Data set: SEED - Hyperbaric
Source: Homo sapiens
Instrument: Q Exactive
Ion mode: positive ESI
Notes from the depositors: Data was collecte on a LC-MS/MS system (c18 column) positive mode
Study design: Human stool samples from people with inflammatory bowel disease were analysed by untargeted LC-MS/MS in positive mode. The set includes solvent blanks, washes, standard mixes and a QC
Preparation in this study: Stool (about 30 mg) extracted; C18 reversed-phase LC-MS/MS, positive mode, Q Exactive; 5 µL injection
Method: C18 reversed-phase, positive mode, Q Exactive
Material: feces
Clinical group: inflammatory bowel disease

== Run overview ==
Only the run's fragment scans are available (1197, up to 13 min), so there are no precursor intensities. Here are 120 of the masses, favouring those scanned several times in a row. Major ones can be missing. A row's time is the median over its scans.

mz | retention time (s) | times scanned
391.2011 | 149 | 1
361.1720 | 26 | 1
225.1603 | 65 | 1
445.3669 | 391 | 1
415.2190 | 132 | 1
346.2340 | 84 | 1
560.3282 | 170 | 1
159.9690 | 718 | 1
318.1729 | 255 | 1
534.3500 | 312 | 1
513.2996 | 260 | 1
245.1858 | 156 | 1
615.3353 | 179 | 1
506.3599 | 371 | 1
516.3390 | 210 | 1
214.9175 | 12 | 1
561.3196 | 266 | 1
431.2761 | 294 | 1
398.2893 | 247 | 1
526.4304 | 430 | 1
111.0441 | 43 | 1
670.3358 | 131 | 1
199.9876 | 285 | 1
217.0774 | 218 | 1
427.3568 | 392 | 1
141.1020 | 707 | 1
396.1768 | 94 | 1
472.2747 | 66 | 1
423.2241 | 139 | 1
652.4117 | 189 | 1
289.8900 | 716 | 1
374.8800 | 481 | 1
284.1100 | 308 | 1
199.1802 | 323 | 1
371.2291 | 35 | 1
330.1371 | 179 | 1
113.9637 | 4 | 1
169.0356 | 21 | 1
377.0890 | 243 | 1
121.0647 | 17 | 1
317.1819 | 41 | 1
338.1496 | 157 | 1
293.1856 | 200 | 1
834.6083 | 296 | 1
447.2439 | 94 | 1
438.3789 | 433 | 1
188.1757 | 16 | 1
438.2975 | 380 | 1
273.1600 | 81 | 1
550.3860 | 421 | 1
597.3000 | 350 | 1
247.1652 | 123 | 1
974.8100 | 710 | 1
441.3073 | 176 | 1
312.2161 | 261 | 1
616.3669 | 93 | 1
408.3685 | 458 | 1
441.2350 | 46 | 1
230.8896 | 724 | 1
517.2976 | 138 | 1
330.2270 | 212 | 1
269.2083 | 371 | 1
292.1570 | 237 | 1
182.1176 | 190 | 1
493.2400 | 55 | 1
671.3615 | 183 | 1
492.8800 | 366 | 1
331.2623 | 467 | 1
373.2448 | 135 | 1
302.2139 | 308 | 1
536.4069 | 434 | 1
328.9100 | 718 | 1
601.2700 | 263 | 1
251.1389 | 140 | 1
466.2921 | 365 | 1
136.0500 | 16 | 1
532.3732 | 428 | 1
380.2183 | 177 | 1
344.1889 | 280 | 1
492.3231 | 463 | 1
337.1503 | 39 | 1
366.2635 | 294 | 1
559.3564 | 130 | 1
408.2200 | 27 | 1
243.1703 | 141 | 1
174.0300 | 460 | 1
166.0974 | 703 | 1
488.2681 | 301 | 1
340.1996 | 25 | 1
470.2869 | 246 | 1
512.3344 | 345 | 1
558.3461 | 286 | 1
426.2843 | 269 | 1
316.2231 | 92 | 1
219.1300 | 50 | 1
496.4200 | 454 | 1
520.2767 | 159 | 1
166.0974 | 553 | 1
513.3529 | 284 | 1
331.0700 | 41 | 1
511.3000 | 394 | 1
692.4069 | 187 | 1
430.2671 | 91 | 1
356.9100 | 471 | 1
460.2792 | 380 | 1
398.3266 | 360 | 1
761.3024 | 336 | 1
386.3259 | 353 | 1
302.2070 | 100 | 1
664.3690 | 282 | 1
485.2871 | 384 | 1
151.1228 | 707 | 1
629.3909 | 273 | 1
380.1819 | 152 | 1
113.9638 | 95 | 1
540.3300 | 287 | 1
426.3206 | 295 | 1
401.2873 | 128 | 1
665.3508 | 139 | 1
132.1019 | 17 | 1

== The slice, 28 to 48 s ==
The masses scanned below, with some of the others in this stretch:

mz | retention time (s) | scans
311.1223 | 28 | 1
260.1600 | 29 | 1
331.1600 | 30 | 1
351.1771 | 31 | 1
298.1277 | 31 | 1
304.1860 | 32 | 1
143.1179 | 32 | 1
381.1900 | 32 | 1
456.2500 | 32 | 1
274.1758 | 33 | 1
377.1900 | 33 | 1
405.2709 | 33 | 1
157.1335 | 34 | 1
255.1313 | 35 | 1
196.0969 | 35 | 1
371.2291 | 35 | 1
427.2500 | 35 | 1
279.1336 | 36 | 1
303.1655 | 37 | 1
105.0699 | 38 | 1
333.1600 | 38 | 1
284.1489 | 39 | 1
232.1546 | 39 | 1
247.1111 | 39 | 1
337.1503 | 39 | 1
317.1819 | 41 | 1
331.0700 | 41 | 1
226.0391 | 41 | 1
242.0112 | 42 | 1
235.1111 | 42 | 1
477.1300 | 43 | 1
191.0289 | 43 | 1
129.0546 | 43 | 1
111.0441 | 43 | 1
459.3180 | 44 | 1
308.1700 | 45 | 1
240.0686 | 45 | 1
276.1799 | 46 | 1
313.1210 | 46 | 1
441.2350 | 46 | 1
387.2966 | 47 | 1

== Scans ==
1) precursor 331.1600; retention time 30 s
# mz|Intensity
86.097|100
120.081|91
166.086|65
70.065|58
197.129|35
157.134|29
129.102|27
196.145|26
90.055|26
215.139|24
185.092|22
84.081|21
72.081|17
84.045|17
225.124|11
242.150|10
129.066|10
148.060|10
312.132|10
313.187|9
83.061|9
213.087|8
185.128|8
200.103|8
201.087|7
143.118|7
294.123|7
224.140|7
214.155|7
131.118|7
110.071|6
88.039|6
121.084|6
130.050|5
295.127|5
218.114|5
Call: The ion at 166.086 would be the monomer if this is a proton-bound dimer. By mass alone: 166.086 C9H12NO2+, 157.134 C8H17N2O+, 148.060 C5H10NO4+, 143.118 C7H15N2O+, 131.118 C6H15N2O+, 130.050 C5H8NO3+, 129.102 C6H13N2O+, 129.066 C5H9N2O2+, 120.081 C8H10N+, 110.071 C5H8N3+, 90.055 C3H8NO2+, 88.039 C3H6NO2+, 86.097 C5H12N+, 84.081 C5H10N+, 84.045 C4H6NO+, 83.061 C4H7N2+, 72.081 C4H10N+, 70.065 C4H8N+. No formula scored well. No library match.

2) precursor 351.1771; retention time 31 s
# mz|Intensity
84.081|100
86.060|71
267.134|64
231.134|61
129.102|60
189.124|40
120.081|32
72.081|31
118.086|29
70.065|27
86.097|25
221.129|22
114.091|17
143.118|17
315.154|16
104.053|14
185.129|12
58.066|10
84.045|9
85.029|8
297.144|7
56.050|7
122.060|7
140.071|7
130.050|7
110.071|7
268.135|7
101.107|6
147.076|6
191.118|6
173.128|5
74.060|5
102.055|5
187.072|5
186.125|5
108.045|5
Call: Ion C14H27N2O8+, likely [M+H]+ of C14H26N2O8; structure open.
Annotated peaks:
  56.050: C3H6N+
  58.066: C3H8N+
  70.065: C4H8N+
  72.081: C4H10N+
  74.060: C3H8NO+
  84.045: C4H6NO+
  84.081: C5H10N+
  85.029: C4H5O2+
  86.060: C4H8NO+
  86.097: C5H12N+
  101.107: C5H13N2+
  102.055: C4H8NO2+
  108.045: C6H6NO+
  114.091: C6H12NO+
  118.086: C5H12NO2+
  120.081: C8H10N+
  122.060: C7H8NO+
  129.102: C6H13N2O+
  130.050: C5H8NO3+
  140.071: C7H10NO2+
  143.118: C7H15N2O+
  147.076: C5H11N2O3+
  173.128: C8H17N2O2+
  185.129: C9H17N2O2+
  187.072: C7H11N2O4+
  189.124: C8H17N2O3+
  191.118: C11H15N2O+
  221.129: C12H17N2O2+
  231.134: C10H19N2O4+
  267.134: C13H19N2O4+
  297.144: C14H21N2O5+

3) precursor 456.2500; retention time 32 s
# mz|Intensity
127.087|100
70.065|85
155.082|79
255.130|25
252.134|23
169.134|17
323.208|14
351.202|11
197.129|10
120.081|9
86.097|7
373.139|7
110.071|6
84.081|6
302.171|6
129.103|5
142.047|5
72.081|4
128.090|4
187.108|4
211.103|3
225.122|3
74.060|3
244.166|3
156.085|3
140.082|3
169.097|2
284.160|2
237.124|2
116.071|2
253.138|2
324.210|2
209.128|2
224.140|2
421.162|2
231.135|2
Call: By mass alone: 169.134 C9H17N2O+, 155.082 C7H11N2O2+, 129.103 C6H13N2O+, 127.087 C6H11N2O+, 120.081 C8H10N+, 110.071 C5H8N3+, 86.097 C5H12N+, 84.081 C5H10N+, 70.065 C4H8N+. No formula scored well. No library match.

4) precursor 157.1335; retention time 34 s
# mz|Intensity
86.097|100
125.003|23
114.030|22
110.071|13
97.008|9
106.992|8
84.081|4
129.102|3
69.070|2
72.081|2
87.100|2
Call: Ion formula probably C8H17N2O+.
Annotated peaks:
  84.081: C5H10N+
  86.097: C5H12N+

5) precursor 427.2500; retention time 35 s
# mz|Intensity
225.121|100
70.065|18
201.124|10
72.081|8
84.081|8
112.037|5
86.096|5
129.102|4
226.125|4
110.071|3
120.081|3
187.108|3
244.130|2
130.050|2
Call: By mass alone: 84.081 C5H10N+, 72.081 C4H10N+, 70.065 C4H8N+. No formula scored well. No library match.

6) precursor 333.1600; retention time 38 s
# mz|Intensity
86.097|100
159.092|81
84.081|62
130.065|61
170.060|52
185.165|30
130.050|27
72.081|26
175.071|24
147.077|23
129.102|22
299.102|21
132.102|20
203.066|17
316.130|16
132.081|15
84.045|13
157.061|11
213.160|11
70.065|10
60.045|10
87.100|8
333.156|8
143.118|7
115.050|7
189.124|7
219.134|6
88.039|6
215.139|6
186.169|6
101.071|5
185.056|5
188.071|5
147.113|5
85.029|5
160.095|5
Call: By mass alone: 159.092 C10H11N2+, 157.061 C6H9N2O3+, 147.077 C5H11N2O3+, 143.118 C7H15N2O+, 132.102 C6H14NO2+, 132.081 C9H10N+, 130.065 C9H8N+, 130.050 C5H8NO3+, 129.102 C6H13N2O+, 115.050 C4H7N2O2+, 101.071 C4H9N2O+, 88.039 C3H6NO2+, 86.097 C5H12N+, 84.081 C5H10N+, 84.045 C4H6NO+, 72.081 C4H10N+, 70.065 C4H8N+, 60.045 C2H6NO+. Ranked ion formulas (unconfirmed): C13H25N4O4S+, score 0.17. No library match.

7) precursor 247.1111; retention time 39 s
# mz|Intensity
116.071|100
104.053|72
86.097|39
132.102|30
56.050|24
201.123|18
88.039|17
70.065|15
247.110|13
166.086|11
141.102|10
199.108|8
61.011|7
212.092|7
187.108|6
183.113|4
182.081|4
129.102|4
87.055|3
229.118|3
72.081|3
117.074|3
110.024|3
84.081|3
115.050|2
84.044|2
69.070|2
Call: [M+H]+ of C10H18N2O3S; a weak lead is Methionylproline, CSCCC(N)C(=O)N1CCCC1C(=O)O or something close to it.
Annotated peaks:
  56.050: C3H6N+
  61.011: C2H5S+
  70.065: C4H8N+
  86.097: C5H12N+
  88.039: C3H6NO2+
  104.053: C4H10NS+
  116.071: C5H10NO2+
  132.102: C6H14NO2+
  141.102: C7H13N2O+
  166.086: C9H12NO2+
  183.113: C9H15N2O2+
  187.108: C8H15N2O3+
  199.108: C9H15N2O3+
  201.123: C9H17N2O3+
  247.110: C10H19N2O3S+ precursor

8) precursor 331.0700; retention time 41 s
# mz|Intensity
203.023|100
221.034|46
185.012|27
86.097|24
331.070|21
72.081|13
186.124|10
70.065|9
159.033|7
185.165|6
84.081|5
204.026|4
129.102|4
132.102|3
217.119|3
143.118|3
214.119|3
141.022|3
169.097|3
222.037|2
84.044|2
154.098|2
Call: Losses from the precursor: C6H10O4 to 185.012. By mass alone: 86.097 C5H12N+, 72.081 C4H10N+, 70.065 C4H8N+. Ranked ion formulas (unconfirmed): C11H15N4O6S+, score 0.19. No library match.

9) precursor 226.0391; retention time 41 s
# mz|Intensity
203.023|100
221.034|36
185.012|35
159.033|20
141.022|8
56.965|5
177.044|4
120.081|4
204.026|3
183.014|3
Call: Reads as calcium adduct ion (CaC8H12NO4+).

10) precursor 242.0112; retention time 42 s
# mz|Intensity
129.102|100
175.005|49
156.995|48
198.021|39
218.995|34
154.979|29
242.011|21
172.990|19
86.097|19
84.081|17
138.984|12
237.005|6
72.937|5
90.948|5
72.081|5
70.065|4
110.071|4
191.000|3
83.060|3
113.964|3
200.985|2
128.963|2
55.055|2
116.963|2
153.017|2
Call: Reads as iron adduct ion (FeC8H12NO4+).

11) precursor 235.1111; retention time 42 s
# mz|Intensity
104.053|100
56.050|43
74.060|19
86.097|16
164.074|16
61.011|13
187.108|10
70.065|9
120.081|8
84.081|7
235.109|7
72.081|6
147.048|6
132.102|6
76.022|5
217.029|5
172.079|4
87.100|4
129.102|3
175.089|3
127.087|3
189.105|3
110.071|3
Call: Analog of met-val (CSCCC(N)C(=O)NC(C(=O)O)C(C)C); mass difference -14.0157, -CH2. So [M+H]+ of C9H18N2O3S. Probably one CH2 fewer (demethylated form or lower homolog); the site is not known. The formula is firmer than the structure.
Annotated peaks:
  56.050: C3H6N+
  61.011: C2H5S+
  70.065: C4H8N+
  72.081: C4H10N+
  74.060: C3H8NO+
  84.081: C5H10N+
  86.097: C5H12N+
  104.053: C4H10NS+
  120.081: C8H10N+
  127.087: C6H11N2O+
  129.102: C6H13N2O+
  132.102: C6H14NO2+
  187.108: C8H15N2O3+
  189.105: C8H17N2OS+
  235.109: C9H19N2O3S+ precursor

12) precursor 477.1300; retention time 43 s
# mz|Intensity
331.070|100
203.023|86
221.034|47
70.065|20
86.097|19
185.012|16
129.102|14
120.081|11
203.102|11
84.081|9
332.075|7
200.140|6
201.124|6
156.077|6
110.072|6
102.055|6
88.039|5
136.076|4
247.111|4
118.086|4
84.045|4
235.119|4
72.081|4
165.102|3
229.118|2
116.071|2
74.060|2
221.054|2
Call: Likely metal adduct ion.

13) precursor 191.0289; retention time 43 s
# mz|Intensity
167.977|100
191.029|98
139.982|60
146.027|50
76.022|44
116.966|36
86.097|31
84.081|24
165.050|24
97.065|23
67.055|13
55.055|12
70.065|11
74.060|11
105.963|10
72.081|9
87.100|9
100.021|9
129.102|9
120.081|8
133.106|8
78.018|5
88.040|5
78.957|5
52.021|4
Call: By mass alone: 88.040 C3H6NO2+. No formula scored well. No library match.

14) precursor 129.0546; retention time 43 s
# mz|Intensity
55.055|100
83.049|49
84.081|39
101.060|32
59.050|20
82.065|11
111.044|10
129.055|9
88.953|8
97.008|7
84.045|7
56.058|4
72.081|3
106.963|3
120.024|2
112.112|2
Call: Losses from the precursor: CO to 101.060, CH2O2 to 83.049, C2H2O3 to 55.055. By mass alone: 111.044 C6H7O2+, 101.060 C5H9O2+, 84.045 C4H6NO+, 83.049 C5H7O+, 59.050 C3H7O+, 55.055 C4H7+. No formula scored well. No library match.

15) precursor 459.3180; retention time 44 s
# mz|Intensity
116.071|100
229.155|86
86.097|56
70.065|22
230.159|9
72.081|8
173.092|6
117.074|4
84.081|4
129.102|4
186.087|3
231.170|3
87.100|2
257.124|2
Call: By mass alone: 173.092 C7H13N2O3+, 116.071 C5H10NO2+, 86.097 C5H12N+, 72.081 C4H10N+, 70.065 C4H8N+. Ranked ion formulas (unconfirmed): C22H43N4O6+, score 0.20. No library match.

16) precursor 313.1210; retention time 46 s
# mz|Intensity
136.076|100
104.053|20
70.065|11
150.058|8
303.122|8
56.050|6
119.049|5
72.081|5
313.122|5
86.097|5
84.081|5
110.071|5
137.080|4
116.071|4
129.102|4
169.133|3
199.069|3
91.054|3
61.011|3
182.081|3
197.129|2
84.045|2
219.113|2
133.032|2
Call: [M+H]+ of C14H20N2O4S; probably Methionyl-tyrosine, CSCCC(N)C(=O)NC(Cc1ccc(O)cc1)C(=O)O or a near isomer.
Annotated peaks:
  56.050: C3H6N+
  70.065: C4H8N+
  72.081: C4H10N+
  84.081: C5H10N+
  86.097: C5H12N+
  104.053: C4H10NS+
  119.049: C8H7O+
  136.076: C8H10NO+
  150.058: C5H12NO2S+
  313.122: C14H21N2O4S+ precursor

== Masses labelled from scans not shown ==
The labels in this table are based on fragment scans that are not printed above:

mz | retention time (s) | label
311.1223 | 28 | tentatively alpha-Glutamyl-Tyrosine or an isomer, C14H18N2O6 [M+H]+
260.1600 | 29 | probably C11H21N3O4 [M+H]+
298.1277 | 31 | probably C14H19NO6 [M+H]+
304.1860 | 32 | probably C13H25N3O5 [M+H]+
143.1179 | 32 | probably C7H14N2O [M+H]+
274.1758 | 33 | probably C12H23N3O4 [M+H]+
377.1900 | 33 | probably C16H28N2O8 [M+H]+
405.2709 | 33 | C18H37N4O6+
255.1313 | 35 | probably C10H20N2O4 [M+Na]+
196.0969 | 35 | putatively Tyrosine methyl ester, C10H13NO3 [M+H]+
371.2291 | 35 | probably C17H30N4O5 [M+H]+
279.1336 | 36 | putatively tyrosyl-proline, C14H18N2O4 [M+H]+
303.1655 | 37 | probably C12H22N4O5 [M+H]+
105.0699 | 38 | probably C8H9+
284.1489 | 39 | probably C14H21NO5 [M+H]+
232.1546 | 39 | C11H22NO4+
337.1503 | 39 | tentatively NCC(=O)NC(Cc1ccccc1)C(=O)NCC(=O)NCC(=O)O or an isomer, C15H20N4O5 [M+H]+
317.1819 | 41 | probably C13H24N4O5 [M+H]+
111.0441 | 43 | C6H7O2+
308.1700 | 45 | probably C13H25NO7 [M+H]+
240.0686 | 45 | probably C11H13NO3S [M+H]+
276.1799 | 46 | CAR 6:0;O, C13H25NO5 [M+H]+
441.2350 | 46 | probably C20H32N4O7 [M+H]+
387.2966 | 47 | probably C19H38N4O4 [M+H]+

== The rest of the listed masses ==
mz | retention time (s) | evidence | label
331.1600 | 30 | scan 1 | not assigned
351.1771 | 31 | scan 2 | probably C14H26N2O8 [M+H]+
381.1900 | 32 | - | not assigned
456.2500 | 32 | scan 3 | not assigned
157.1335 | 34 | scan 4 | tentatively C8H17N2O+
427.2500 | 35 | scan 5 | not assigned
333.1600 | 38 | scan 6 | not assigned
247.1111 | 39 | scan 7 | tentatively Methionylproline or an isomer, C10H18N2O3S [M+H]+
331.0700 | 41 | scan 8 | not assigned
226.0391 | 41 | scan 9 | probably a calcium adduct ion
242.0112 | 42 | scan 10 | probably an iron adduct ion
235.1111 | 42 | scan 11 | probably C9H18N2O3S [M+H]+
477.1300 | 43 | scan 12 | probably a metal adduct ion
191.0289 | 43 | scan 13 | not assigned
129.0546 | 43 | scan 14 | not assigned
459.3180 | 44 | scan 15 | not assigned
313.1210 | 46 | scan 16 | likely Methionyl-tyrosine or an isomer, C14H20N2O4S [M+H]+